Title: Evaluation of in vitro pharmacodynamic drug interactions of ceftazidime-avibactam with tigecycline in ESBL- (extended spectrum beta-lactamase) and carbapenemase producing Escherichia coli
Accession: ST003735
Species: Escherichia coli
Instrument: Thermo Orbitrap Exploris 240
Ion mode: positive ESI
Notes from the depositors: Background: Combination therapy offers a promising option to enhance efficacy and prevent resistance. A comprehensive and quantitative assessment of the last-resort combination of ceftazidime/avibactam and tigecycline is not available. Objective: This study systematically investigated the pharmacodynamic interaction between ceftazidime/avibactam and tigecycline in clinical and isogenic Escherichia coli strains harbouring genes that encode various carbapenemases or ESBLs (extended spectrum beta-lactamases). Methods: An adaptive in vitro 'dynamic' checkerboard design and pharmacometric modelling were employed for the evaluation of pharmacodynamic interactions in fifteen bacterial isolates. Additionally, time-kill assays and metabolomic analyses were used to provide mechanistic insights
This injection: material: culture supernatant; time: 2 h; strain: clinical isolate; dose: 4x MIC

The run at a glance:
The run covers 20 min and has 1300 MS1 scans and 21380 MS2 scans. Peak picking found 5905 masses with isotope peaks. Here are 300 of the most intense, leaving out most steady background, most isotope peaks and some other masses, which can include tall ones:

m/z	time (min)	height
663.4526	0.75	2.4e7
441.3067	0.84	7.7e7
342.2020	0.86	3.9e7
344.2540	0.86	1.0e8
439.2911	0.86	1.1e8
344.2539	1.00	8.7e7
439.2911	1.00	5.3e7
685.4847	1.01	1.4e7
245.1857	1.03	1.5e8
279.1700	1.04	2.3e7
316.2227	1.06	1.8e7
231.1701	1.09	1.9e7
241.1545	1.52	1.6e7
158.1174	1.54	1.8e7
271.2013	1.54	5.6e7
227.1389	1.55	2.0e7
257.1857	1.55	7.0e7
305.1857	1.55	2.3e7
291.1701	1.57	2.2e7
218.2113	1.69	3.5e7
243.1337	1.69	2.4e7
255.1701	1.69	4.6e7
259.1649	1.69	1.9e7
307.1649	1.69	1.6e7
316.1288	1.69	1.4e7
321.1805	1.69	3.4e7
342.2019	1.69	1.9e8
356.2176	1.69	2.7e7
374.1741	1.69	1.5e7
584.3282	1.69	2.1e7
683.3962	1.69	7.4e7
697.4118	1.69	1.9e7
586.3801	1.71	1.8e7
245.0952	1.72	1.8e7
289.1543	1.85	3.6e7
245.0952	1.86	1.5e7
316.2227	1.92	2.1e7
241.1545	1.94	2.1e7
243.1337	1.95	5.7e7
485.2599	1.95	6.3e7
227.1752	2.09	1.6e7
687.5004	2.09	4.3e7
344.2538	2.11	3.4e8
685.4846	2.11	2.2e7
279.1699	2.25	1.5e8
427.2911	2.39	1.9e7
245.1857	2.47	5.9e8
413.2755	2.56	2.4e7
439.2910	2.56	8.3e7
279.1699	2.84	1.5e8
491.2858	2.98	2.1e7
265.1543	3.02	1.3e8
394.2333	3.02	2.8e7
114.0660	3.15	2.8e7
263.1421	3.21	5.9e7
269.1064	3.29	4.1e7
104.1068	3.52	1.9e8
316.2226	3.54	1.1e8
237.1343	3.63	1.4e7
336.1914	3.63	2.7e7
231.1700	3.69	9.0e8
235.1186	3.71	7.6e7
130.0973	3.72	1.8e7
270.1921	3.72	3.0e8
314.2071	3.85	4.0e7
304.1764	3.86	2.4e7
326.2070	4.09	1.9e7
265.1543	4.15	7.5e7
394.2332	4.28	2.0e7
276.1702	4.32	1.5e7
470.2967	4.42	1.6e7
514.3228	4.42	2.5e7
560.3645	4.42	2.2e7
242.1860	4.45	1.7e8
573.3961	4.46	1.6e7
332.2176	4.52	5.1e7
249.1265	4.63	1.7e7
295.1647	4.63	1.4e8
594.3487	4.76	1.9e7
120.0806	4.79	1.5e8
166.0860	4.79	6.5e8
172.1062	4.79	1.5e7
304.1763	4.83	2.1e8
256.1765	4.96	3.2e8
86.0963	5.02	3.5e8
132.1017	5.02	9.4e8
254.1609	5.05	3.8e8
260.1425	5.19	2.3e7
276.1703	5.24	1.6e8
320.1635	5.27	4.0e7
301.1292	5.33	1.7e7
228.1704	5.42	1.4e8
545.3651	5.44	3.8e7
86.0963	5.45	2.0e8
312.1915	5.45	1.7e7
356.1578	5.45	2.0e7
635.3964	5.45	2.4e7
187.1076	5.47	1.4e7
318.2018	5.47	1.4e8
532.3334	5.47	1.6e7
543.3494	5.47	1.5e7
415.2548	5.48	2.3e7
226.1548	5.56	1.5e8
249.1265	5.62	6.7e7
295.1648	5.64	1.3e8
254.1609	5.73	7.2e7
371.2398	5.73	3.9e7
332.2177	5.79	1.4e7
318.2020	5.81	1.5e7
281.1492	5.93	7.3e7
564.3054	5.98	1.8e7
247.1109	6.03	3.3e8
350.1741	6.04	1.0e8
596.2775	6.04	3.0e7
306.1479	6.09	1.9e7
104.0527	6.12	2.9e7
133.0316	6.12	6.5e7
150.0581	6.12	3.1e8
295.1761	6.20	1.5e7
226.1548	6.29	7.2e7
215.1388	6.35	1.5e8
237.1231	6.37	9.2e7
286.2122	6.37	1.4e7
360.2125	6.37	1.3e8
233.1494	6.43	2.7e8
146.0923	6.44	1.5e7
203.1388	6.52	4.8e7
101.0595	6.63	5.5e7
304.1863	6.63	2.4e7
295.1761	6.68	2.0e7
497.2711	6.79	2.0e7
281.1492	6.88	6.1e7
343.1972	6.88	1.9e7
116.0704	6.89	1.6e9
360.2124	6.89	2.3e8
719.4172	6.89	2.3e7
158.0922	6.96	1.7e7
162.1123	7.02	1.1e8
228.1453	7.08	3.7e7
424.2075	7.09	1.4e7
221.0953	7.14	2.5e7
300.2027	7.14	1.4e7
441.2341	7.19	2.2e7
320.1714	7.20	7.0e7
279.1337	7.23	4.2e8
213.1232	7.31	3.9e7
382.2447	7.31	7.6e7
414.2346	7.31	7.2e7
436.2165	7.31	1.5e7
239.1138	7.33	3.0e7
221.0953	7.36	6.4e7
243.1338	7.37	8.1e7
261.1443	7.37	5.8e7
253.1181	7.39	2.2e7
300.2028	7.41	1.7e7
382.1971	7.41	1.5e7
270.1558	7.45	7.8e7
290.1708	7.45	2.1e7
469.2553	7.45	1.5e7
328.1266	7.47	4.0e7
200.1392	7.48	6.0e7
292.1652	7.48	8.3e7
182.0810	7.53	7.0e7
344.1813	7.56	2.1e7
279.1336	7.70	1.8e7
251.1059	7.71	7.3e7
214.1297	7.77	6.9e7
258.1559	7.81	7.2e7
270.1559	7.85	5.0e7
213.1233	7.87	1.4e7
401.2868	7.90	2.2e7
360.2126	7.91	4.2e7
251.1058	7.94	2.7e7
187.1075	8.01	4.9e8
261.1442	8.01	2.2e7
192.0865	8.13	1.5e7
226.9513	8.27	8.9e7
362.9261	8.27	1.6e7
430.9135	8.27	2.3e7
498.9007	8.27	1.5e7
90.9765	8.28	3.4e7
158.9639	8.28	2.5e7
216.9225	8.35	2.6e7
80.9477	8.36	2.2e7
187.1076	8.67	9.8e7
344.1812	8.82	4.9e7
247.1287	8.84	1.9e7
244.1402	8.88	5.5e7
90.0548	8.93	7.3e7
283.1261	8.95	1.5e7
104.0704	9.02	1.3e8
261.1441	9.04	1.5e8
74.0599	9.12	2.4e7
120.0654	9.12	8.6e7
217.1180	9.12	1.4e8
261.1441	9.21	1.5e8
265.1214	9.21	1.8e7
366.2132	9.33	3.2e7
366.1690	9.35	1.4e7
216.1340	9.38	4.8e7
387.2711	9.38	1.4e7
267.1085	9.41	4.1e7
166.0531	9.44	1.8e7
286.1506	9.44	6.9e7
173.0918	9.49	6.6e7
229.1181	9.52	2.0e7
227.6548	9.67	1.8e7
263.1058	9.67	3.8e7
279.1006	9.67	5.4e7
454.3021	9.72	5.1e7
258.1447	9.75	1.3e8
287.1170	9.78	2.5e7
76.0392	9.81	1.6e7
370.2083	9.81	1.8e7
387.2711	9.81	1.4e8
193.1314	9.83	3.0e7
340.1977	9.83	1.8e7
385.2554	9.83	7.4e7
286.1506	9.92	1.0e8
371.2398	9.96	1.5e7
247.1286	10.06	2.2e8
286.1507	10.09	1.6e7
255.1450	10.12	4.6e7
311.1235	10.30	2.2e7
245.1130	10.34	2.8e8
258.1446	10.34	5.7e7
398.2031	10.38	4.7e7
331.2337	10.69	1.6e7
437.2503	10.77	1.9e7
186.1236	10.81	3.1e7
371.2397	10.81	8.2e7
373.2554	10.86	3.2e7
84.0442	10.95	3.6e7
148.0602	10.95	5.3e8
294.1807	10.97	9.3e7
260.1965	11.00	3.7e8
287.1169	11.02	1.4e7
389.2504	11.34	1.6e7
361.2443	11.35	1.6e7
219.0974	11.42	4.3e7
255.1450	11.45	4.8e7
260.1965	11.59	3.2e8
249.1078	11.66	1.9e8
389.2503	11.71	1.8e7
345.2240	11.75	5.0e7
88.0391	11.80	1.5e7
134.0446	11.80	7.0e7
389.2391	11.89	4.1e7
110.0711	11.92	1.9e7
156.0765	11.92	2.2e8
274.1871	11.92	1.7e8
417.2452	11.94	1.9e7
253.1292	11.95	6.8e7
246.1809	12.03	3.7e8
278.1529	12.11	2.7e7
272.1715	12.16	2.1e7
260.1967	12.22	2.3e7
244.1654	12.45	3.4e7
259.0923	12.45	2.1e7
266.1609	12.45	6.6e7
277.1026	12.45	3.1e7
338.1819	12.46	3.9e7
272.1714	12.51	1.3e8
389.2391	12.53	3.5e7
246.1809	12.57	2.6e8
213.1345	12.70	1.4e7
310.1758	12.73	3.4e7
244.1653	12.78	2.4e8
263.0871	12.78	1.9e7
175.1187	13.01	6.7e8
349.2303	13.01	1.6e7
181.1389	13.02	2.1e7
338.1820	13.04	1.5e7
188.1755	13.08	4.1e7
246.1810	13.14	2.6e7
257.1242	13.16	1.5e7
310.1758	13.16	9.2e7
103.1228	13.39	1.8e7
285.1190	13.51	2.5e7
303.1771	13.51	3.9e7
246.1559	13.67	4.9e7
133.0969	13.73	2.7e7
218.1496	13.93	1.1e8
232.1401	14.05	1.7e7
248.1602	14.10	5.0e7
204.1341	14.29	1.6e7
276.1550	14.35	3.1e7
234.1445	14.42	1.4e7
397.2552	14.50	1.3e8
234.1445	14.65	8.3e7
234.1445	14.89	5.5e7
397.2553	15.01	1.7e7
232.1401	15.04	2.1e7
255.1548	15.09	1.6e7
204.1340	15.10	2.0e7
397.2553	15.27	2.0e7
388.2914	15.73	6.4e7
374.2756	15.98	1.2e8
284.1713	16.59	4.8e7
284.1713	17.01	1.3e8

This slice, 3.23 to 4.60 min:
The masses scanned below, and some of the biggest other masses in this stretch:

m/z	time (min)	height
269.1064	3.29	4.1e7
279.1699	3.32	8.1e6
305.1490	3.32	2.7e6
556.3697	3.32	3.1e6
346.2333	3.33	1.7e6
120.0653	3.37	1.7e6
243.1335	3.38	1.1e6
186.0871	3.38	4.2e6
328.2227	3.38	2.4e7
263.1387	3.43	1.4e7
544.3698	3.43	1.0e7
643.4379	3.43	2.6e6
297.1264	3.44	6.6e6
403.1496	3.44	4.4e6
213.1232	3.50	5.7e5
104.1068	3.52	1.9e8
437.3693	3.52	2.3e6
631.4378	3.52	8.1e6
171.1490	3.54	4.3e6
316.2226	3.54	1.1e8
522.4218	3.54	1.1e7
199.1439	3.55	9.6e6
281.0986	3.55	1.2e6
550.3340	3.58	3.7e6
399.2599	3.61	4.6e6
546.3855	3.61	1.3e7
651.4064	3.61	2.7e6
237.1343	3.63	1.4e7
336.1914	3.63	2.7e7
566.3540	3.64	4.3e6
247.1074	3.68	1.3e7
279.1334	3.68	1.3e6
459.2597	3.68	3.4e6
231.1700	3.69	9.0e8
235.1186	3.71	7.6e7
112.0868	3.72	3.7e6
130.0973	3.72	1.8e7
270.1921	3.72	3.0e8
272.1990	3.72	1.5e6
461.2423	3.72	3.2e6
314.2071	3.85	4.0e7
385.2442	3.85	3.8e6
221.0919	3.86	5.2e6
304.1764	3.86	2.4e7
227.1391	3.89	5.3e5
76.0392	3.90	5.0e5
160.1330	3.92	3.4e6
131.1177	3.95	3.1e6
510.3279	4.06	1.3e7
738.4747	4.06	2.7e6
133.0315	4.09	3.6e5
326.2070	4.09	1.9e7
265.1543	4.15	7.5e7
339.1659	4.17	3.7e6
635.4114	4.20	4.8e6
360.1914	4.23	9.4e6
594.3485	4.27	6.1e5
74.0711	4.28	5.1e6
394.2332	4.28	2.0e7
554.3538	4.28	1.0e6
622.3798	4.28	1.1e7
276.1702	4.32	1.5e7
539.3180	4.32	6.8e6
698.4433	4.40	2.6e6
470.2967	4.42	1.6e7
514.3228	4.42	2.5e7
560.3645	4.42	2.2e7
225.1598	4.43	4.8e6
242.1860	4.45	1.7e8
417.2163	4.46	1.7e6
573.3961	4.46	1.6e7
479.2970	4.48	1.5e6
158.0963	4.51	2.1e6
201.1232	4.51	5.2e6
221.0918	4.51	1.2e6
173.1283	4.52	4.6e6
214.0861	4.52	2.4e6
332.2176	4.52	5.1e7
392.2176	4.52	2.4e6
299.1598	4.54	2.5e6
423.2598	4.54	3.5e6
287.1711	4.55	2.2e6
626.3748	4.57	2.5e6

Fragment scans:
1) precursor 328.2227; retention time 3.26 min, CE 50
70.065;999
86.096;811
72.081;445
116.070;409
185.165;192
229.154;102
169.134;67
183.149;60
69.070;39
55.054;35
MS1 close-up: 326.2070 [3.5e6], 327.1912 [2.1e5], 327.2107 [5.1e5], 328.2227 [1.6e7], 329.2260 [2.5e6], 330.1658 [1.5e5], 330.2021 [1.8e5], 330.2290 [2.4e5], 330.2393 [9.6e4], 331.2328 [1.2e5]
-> C16H30N3O4+; most likely C16H29N3O4 as [M+H]+. No structure assigned. Class: Carboxylic acids and derivatives.
Ranked candidates for C16H29N3O4 [M+H]+:
Ile-Val-Pro, CCC(C)C(N)C(=O)NC(C(=O)N1CCCC1C(=O)O)C(C)C 0.14
Leu-Val-Pro, CC(C)CC(N)C(=O)NC(C(=O)N1CCCC1C(=O)O)C(C)C 0.06
Val-Ile-Pro, CCC(C)C(NC(=O)C(N)C(C)C)C(=O)N1CCCC1C(=O)O 0.06
not listed 0.74
Peak assignments:
70.065 C4H8N+
72.081 C4H10N+
86.096 C5H12N+
116.070 C5H10NO2+
169.134 C9H17N2O+
183.149 C10H19N2O+
185.165 C10H21N2O+
229.154 C11H21N2O3+ loss of C5H9NO

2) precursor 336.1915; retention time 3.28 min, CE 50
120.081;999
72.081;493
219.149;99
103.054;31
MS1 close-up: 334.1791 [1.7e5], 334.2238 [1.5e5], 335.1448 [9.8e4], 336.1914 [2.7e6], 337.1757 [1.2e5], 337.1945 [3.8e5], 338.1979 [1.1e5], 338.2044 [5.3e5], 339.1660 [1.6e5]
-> C17H26N3O4+; most likely C17H25N3O4 as [M+H]+. No structure assigned.
Peak assignments:
72.081 C4H10N+
120.081 C8H10N+
219.149 C13H19N2O+

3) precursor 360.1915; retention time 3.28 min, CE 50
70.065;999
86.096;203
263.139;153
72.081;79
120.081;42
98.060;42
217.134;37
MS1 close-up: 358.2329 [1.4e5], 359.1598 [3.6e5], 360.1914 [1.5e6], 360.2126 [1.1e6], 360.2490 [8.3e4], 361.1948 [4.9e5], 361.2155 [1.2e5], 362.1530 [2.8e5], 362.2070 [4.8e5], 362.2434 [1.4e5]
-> [M+H]+ of C19H25N3O4; probably Pro-Pro-Phe, O=C(O)C(Cc1ccccc1)NC(=O)C1CCCN1C(=O)C1CCCN1 or a near isomer. Class: Polypeptides.
Peak assignments:
70.065 C4H8N+
72.081 C4H10N+
86.096 C5H12N+
98.060 C5H8NO+
120.081 C8H10N+
263.139 C14H19N2O3+ loss of C5H7NO

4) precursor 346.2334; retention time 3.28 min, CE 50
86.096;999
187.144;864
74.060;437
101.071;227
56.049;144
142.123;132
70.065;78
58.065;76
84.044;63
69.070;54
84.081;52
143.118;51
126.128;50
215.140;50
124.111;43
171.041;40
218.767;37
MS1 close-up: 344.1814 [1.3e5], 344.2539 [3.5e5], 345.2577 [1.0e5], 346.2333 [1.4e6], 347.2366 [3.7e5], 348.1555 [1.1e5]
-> C16H32N3O5+; most likely C16H31N3O5 as [M+H]+. No structure assigned.
Ranked candidates for C16H31N3O5 [M+H]+:
Thr-Ile-Ile, CCC(C)C(NC(=O)C(NC(=O)C(N)C(C)O)C(C)CC)C(=O)O 0.13
Thr-Ile-Leu, CCC(C)C(NC(=O)C(N)C(C)O)C(=O)NC(CC(C)C)C(=O)O 0.07
Thr-Leu-Ile, CCC(C)C(NC(=O)C(CC(C)C)NC(=O)C(N)C(C)O)C(=O)O 0.05
not listed 0.75
Peak assignments:
56.049 C3H6N+
58.065 C3H8N+
69.070 C5H9+
70.065 C4H8N+
74.060 C3H8NO+
84.044 C4H6NO+
84.081 C5H10N+
86.096 C5H12N+
101.071 C4H9N2O+
126.128 C8H16N+
142.123 C8H16NO+
143.118 C7H15N2O+
171.041 C6H7N2O4+
187.144 C9H19N2O2+

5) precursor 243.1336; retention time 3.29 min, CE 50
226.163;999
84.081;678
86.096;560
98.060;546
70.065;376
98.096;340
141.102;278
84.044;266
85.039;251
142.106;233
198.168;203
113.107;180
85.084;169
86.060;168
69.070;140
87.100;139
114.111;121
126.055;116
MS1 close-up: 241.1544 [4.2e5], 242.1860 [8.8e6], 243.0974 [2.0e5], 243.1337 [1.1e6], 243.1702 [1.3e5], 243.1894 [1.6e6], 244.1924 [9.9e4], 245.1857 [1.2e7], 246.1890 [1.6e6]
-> C11H19N2O4+; most likely C11H18N2O4 as [M+H]+. No structure assigned. The spectrum may be mixed.
Peak assignments:
69.070 C5H9+
70.065 C4H8N+
84.044 C4H6NO+
84.081 C5H10N+
85.039 C3H5N2O+
86.060 C4H8NO+
86.096 C5H12N+
98.060 C5H8NO+
98.096 C6H12N+
113.107 C6H13N2+
126.055 C6H8NO2+
141.102 C7H13N2O+

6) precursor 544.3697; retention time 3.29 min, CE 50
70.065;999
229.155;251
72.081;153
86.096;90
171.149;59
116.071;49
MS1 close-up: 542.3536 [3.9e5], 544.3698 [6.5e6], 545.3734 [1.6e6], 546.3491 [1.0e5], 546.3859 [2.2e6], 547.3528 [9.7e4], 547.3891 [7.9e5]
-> By mass alone: 171.149 C9H19N2O+, 86.096 C5H12N+, 72.081 C4H10N+, 70.065 C4H8N+. Commonly read as 70.065 (proline immonium), though other structures fit. Tentative formulas, best first: C26H50N5O7+, score 0.27.

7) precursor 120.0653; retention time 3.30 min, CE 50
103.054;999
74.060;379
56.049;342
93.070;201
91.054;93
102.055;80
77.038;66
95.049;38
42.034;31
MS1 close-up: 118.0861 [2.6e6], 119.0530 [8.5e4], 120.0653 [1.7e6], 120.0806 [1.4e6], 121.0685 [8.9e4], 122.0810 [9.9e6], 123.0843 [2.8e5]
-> Composition C4H10NO3+; not identified further.

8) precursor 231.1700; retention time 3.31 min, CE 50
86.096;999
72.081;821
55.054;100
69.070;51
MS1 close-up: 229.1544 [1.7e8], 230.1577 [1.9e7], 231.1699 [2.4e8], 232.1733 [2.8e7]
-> Tentatively ValylIsoleucine, CCC(C)C(NC(=O)C(N)C(C)C)C(=O)O or a related isomer (C11H22N2O3, [M+H]+). Class: Carboxylic acids and derivatives.
Peak assignments:
55.054 C4H7+
69.070 C5H9+
72.081 C4H10N+
86.096 C5H12N+

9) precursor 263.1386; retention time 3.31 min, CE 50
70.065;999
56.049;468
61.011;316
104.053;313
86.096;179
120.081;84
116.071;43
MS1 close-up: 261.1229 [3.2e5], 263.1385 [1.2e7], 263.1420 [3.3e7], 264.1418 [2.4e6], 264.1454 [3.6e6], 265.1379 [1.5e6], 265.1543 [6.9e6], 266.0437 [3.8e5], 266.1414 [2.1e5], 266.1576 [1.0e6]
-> Tentatively Prolylyphenylalanine, O=C(O)C(Cc1ccccc1)NC(=O)C1CCCN1 or a related isomer (C14H18N2O3, [M+H]+). Class: Carboxylic acids and derivatives. This scan alone may not settle the call. The spectrum may be mixed.
Peak assignments:
56.049 C3H6N+
70.065 C4H8N+
86.096 C5H12N+
116.071 C5H10NO2+
120.081 C8H10N+

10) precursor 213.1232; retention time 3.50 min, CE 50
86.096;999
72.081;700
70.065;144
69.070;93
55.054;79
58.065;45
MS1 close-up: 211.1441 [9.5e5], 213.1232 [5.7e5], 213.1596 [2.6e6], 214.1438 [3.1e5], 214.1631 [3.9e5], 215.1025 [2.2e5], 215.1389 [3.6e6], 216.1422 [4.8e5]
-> C10H17N2O3+; most likely C10H16N2O3 as [M+H]+. No structure assigned. Class: Carboxylic acids and derivatives. The spectrum may be mixed.
Ranked candidates for C10H16N2O3 [M+H]+:
Pro-Pro, O=C(O)C1CCCN1C(=O)C1CCCN1 0.47
not listed 0.53
Peak assignments:
55.054 C4H7+
58.065 C3H8N+
69.070 C5H9+
70.065 C4H8N+
72.081 C4H10N+
86.096 C5H12N+

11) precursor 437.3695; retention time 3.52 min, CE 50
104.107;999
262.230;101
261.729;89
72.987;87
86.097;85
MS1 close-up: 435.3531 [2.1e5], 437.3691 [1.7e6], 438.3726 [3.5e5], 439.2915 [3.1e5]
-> By mass alone: 104.107 C5H14NO+, 86.097 C5H12N+. Commonly read as 104.107 (choline), though other structures fit.

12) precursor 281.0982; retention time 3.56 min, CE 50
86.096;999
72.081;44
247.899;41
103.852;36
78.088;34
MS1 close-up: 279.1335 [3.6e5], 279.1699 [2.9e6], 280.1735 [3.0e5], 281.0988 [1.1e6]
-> Tentative formulas, best first: C10H21N2O3S2+, score 0.13.

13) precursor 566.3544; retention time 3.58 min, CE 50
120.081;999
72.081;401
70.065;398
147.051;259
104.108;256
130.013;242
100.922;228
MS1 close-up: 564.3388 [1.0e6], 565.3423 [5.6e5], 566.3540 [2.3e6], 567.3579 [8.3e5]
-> By mass alone: 120.081 C8H10N+, 72.081 C4H10N+, 70.065 C4H8N+. Commonly read as 120.081 (phenylalanine immonium), 70.065 (proline immonium), though other structures fit.

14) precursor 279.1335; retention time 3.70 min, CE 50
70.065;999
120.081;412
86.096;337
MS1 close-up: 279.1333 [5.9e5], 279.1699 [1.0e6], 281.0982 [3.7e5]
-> Best ion formula, uncertain: C14H19N2O4+. Class: Carboxylic acids and derivatives. The spectrum may be mixed.
Ranked candidates for C14H18N2O4 [M+H]+:
prolyltyrosine, O=C(O)C(Cc1ccc(O)cc1)NC(=O)C1CCCN1 0.44
not listed 0.56
Peak assignments:
70.065 C4H8N+
86.096 C5H12N+
120.081 C8H10N+

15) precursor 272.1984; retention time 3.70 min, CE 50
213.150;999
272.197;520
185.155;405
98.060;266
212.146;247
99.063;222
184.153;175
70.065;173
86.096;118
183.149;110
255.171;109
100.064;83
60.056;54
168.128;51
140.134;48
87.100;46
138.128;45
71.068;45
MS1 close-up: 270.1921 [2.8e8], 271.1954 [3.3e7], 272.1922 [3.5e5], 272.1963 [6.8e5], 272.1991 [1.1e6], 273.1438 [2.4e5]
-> By mass alone: 98.060 C5H8NO+, 86.096 C5H12N+, 70.065 C4H8N+. Commonly read as 70.065 (proline immonium), though other structures fit.

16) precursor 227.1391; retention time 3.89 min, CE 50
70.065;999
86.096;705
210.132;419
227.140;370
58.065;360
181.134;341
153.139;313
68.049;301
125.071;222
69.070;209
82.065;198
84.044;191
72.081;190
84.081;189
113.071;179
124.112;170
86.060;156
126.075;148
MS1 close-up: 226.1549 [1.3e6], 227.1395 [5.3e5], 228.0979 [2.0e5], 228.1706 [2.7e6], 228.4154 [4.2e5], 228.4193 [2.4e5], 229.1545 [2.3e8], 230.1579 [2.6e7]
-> C11H19N2O3+; most likely C11H18N2O3 as [M+H]+. No structure assigned.
Ranked candidates for C11H18N2O3 [M+H]+:
CCC(C)C1NC(=O)C2C(O)CCN2C1=O 0.08
CCC(C)C1NC(=O)C2CCC(O)N2C1=O 0.05
cyclo(2-Hydroxy-Pro-Leu), CC(C)CC1NC(=O)C2(O)CCCN2C1=O 0.04
Staphyloamide A, CCC(C)C1NC(=O)C2(O)CCCN2C1=O 0.04
CC(C)CC1NC(=O)C2C(O)CCN2C1=O 0.03
not listed 0.76
Peak assignments:
58.065 C3H8N+
68.049 C4H6N+
69.070 C5H9+
70.065 C4H8N+
72.081 C4H10N+
82.065 C5H8N+
84.044 C4H6NO+
84.081 C5H10N+
86.060 C4H8NO+
86.096 C5H12N+
113.071 C5H9N2O+
124.112 C8H14N+
125.071 C6H9N2O+
153.139 C9H17N2+ loss of C2H2O3
181.134 C10H17N2O+ loss of CH2O2
227.140 C11H19N2O3+ precursor

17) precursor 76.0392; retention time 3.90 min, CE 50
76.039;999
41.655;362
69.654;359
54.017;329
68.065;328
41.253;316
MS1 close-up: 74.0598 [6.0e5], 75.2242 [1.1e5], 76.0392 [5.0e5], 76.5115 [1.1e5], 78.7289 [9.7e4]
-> Best ion formula, uncertain: C2H6NO2+. This scan alone may not settle the call. Some main peaks are unassigned, so the spectrum may be mixed.

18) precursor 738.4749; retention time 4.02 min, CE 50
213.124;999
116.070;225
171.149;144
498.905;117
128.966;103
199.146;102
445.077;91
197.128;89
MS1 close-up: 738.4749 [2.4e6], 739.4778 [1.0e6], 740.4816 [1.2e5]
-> By mass alone: 171.149 C9H19N2O+, 116.070 C5H10NO2+.

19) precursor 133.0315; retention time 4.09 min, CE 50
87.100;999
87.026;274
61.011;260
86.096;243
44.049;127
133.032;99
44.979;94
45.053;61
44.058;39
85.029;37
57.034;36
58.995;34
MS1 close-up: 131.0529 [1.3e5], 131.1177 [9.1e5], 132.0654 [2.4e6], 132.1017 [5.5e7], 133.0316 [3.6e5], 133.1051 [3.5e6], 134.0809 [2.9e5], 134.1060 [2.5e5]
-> No annotation. The spectrum may be mixed.

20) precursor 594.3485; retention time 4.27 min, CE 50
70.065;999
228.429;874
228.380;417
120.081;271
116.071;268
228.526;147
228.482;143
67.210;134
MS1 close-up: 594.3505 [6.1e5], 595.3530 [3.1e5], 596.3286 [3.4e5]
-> Best ion formula, uncertain: C29H48N5O8+. This scan alone may not settle the call. Some main peaks are unassigned, so the spectrum may be mixed.

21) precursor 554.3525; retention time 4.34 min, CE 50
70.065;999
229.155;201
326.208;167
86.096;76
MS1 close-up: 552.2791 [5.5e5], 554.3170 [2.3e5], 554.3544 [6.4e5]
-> C27H48N5O7+; most likely C27H47N5O7 as [M+H]+. No structure assigned.
Peak assignments:
70.065 C4H8N+
86.096 C5H12N+
326.208 C16H28N3O4+

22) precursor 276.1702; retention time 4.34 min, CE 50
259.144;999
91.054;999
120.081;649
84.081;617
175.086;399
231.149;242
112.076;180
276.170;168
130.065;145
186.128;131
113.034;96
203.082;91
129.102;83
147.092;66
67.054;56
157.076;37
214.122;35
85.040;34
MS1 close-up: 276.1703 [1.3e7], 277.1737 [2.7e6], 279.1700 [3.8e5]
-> Composition C15H22N3O2+; not identified further. Class: Carboxylic acids and derivatives.
Peak assignments:
67.054 C5H7+
84.081 C5H10N+
91.054 C7H7+
112.076 C6H10NO+
113.034 C4H5N2O2+
120.081 C8H10N+
129.102 C6H13N2O+
130.065 C9H8N+
147.092 C9H11N2+
175.086 C10H11N2O+
186.128 C13H16N+ loss of C2H6N2O2
203.082 C11H11N2O2+ loss of C4H11N
231.149 C14H19N2O+ loss of CH3NO
259.144 C15H19N2O2+ loss of NH3
276.170 C15H22N3O2+ precursor

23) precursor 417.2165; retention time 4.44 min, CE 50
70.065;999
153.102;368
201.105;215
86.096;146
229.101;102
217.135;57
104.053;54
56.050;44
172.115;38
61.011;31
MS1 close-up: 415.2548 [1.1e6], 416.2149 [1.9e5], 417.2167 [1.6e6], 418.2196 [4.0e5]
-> C18H33N4O5S+; most likely C18H32N4O5S as [M+H]+. No structure assigned. Class: Polypeptides.
Peak assignments:
56.050 C3H6N+
70.065 C4H8N+
86.096 C5H12N+
104.053 C4H10NS+
153.102 C8H13N2O+
201.105 C9H17N2OS+

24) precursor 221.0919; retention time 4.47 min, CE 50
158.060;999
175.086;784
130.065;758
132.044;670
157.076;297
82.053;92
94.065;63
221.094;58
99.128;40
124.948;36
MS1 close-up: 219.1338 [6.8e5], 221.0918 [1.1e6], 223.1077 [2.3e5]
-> C11H13N2O3+; most likely C11H12N2O3 as [M+H]+. No structure assigned.
Ranked candidates for C11H12N2O3 [M+H]+:
Oxindolylalanine, NC(CC1C(=O)Nc2ccccc21)C(=O)O 0.49
O=C(O)C1CC2c3ccccc3NOC2N1 0.04
2-(3-amino-2-oxo-3,4-dihydro-1H-quinolin-4-yl)acetic acid, NC1C(=O)Nc2ccccc2C1CC(=O)O 0.04
O=C(O)C1CC2(O)c3ccccc3NC2N1 0.03
not listed 0.40
Peak assignments:
94.065 C6H8N+
130.065 C9H8N+ loss of C2H5NO3
132.044 C8H6NO+ loss of C3H7NO2
157.076 C10H9N2+ loss of CH2O2 + H2O
158.060 C10H8NO+ loss of CH5NO2
175.086 C10H11N2O+ loss of CH2O2
221.094 C11H13N2O3+ precursor

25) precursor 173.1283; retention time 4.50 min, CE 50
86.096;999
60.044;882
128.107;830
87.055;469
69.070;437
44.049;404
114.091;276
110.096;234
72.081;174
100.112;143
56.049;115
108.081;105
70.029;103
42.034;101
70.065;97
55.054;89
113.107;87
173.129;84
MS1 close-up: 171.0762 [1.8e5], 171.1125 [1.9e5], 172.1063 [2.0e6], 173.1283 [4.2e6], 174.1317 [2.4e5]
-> Composition C8H17N2O2+; not identified further.
Peak assignments:
42.034 C2H4N+
44.049 C2H6N+
55.054 C4H7+
56.049 C3H6N+
60.044 C2H6NO+
69.070 C5H9+
70.029 C3H4NO+
70.065 C4H8N+
72.081 C4H10N+
86.096 C5H12N+ loss of C3H5NO2
87.055 C3H7N2O+ loss of C5H10O
100.112 C6H14N+ loss of C2H3NO2
108.081 C7H10N+
110.096 C7H12N+ loss of CH5NO2
113.107 C6H13N2+ loss of C2H4O2
114.091 C6H12NO+ loss of C2H5NO
128.107 C7H14NO+ loss of CH3NO
173.129 C8H17N2O2+ precursor

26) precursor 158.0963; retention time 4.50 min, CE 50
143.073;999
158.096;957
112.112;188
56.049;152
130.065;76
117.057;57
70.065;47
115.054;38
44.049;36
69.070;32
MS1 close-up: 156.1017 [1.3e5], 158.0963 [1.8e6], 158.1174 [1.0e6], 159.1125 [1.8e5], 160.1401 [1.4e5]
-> Composition C11H12N+; not identified further. Possibly formed in the source.
Peak assignments:
56.049 C3H6N+
70.065 C4H8N+ loss of C7H4
130.065 C9H8N+ loss of C2H4
143.073 C10H9N+•
158.096 C11H12N+ precursor

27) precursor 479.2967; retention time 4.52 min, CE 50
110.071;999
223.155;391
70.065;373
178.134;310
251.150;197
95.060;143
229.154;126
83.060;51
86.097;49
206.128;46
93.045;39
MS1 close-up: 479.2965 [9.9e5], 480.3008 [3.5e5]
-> Composition C23H39N6O5+; not identified further. Class: Polypeptides.
Peak assignments:
70.065 C4H8N+
83.060 C4H7N2+
86.097 C5H12N+
95.060 C5H7N2+
110.071 C5H8N3+
178.134 C10H16N3+
206.128 C11H16N3O+
223.155 C11H19N4O+
229.154 C11H21N2O3+
251.150 C12H19N4O2+

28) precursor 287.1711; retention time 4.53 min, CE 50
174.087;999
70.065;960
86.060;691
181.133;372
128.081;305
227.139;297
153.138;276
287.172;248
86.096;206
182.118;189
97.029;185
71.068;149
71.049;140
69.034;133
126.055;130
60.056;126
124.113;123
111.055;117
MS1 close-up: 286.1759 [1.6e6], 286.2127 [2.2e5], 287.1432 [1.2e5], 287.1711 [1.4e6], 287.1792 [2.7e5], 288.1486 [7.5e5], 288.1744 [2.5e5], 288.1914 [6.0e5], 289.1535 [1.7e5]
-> C12H23N4O4+; most likely C12H22N4O4 as [M+H]+. No structure assigned. Class: Carboxylic acids and derivatives.
Peak assignments:
69.034 C4H5O+
70.065 C4H8N+
71.049 C4H7O+
86.060 C4H8NO+
86.096 C5H12N+
97.029 C5H5O2+
111.055 C5H7N2O+
124.113 C8H14N+
126.055 C6H8NO2+
128.081 C5H10N3O+
153.138 C9H17N2+
174.087 C6H12N3O3+
181.133 C10H17N2O+
182.118 C10H16NO2+
227.139 C11H19N2O3+ loss of CH4N2O
287.172 C12H23N4O4+ precursor

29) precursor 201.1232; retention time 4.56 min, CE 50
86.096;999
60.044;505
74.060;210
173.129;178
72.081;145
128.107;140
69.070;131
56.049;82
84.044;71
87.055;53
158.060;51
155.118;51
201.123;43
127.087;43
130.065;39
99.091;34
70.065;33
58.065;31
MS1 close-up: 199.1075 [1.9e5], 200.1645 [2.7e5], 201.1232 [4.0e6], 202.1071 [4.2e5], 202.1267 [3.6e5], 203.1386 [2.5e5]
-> Composition C9H17N2O3+; not identified further.
Ranked candidates for C9H16N2O3 [M+H]+:
Cyclo-(Ile-Ser), CCC(C)C1NC(=O)C(CO)NC1=O 0.14
CC(C)CC1N=C(O)C(CO)N=C1O 0.14
not listed 0.72
Peak assignments:
56.049 C3H6N+
60.044 C2H6NO+
69.070 C5H9+
72.081 C4H10N+
74.060 C3H8NO+
84.044 C4H6NO+
86.096 C5H12N+
87.055 C3H7N2O+
127.087 C6H11N2O+ loss of C3H6O2
128.107 C7H14NO+ loss of C2H3NO2
155.118 C8H15N2O+ loss of CH2O2
173.129 C8H17N2O2+ loss of CO
201.123 C9H17N2O3+ precursor

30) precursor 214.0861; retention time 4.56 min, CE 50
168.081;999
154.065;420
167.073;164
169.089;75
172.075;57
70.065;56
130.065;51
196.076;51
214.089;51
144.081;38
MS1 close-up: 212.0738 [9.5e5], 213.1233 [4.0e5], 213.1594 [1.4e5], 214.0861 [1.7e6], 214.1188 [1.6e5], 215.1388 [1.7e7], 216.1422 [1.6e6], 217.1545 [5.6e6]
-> C13H12NO2+; most likely C13H11NO2 as [M+H]+. No structure assigned.
Ranked candidates for C13H11NO2 [M+H]+:
5-(1H-indol-3-yl)penta-2,4-dienoic acid, O=C(O)C=CC=Cc1c[nH]c2ccccc12 0.07
2-(3H-pyrrolo[1,2-a]indol-3-yl)acetic acid, O=C(O)CC1C=Cn2c1cc1ccccc12 0.05
not listed 0.88
Peak assignments:
130.065 C9H8N+ loss of C4H4O2
154.065 C11H8N+ loss of C2H4O2
167.073 C12H9N+•
168.081 C12H10N+ loss of CH2O2
172.075 C11H10NO+ loss of C2H2O
196.076 C13H10NO+ loss of H2O
214.089 C13H12NO2+ precursor

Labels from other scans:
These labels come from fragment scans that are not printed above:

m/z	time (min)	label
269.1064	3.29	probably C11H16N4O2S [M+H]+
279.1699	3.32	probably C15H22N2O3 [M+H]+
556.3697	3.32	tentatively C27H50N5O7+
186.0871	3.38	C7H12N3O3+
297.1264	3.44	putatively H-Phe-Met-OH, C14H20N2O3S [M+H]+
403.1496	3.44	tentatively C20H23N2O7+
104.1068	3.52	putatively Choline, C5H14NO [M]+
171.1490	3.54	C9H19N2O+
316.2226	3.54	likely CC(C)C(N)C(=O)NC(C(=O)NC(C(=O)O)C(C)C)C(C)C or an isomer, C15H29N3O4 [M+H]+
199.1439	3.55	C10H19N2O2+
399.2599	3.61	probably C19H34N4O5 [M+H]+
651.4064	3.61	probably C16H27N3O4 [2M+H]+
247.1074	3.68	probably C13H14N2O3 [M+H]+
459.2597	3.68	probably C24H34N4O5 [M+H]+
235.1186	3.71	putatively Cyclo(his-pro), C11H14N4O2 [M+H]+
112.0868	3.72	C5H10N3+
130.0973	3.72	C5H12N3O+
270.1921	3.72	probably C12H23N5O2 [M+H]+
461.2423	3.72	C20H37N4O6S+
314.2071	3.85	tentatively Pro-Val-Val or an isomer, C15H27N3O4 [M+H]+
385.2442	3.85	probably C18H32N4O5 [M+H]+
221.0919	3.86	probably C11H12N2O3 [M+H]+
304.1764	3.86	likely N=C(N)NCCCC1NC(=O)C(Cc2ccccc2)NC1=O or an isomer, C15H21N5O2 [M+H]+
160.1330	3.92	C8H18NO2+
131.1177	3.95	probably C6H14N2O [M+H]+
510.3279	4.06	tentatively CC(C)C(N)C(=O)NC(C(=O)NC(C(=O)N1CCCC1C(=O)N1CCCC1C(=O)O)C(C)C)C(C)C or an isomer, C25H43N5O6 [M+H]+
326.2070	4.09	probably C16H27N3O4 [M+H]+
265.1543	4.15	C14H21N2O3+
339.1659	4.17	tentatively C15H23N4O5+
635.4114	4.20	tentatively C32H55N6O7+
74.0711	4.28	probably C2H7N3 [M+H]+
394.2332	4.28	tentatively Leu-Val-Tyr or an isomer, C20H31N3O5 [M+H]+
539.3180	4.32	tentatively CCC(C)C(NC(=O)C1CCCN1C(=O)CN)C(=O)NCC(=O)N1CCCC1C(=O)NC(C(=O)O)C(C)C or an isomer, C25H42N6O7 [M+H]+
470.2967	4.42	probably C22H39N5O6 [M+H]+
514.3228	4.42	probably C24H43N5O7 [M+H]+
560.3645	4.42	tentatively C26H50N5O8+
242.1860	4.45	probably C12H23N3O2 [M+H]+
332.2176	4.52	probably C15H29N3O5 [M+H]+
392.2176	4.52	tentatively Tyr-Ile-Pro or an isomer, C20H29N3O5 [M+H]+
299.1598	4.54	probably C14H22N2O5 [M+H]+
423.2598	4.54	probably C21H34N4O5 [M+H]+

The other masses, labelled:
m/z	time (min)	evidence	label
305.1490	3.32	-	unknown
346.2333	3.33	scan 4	probably C16H31N3O5 [M+H]+
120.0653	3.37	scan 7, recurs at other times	probably C4H10NO3+ (perhaps background, or a peak's tail)
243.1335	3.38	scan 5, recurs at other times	probably C11H18N2O4 [M+H]+ (the spectrum may be mixed) (perhaps background, or a peak's tail)
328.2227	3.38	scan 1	probably C16H29N3O4 [M+H]+
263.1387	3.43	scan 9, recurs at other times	tentatively Prolylyphenylalanine or an isomer, C14H18N2O3 [M+H]+ (the spectrum may be mixed) (perhaps background, or a peak's tail)
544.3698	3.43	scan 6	unknown
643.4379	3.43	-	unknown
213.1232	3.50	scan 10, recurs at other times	probably C10H16N2O3 [M+H]+ (the spectrum may be mixed) (perhaps background, or a peak's tail)
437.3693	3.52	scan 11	unknown
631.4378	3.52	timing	probably [2M+H]+ of the molecule that gives 316.2226 (likely CC(C)C(N)C(=O)NC(C(=O)NC(C(=O)O)C(C)C)C(C)C or an isomer)
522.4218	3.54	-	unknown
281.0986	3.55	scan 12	unknown
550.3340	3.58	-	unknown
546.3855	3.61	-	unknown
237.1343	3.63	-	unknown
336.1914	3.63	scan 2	probably C17H25N3O4 [M+H]+
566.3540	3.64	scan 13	unknown
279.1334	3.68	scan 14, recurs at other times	tentatively C14H19N2O4+ (the spectrum may be mixed) (perhaps background, or a peak's tail)
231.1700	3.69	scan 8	tentatively ValylIsoleucine or an isomer, C11H22N2O3 [M+H]+
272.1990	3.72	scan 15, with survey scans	probably an isotope peak of 270.1921
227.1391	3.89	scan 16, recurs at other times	probably C11H18N2O3 [M+H]+ (perhaps background, or a peak's tail)
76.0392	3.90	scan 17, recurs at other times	tentatively C2H6NO2+ (the spectrum may be mixed) (perhaps background, or a peak's tail)
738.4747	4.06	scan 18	unknown
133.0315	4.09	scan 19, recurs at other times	unknown (perhaps background, or a peak's tail)
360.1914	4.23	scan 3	likely Pro-Pro-Phe or an isomer, C19H25N3O4 [M+H]+
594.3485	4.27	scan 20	tentatively C29H48N5O8+ (the spectrum may be mixed)
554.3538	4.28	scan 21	probably C27H47N5O7 [M+H]+
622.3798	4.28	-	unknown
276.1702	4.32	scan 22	C15H22N3O2+
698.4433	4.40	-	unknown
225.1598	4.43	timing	probably [M+H-NH3]+ of the molecule that gives 242.1860 (C12H23N3O2)
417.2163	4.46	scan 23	probably C18H32N4O5S [M+H]+
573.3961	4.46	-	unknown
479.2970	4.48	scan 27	C23H39N6O5+
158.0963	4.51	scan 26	C11H12N+
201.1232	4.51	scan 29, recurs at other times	C9H17N2O3+ (perhaps background, or a peak's tail)
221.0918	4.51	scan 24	probably C11H12N2O3 [M+H]+
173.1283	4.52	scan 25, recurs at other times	C8H17N2O2+ (perhaps background, or a peak's tail)
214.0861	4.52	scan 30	probably C13H11NO2 [M+H]+
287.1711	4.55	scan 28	probably C12H22N4O4 [M+H]+
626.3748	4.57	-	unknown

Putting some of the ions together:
- At 3.54 min, 2 masses probably come from one molecule, likely CC(C)C(N)C(=O)NC(C(=O)NC(C(=O)O)C(C)C)C(C)C or an isomer (C15H29N3O4): 316.2226 [M+H]+ and 631.4378 [2M+H]+.
- At 4.45 min, 2 masses probably come from one molecule, C12H23N3O2: 242.1860 [M+H]+ and 225.1598 [M+H-NH3]+.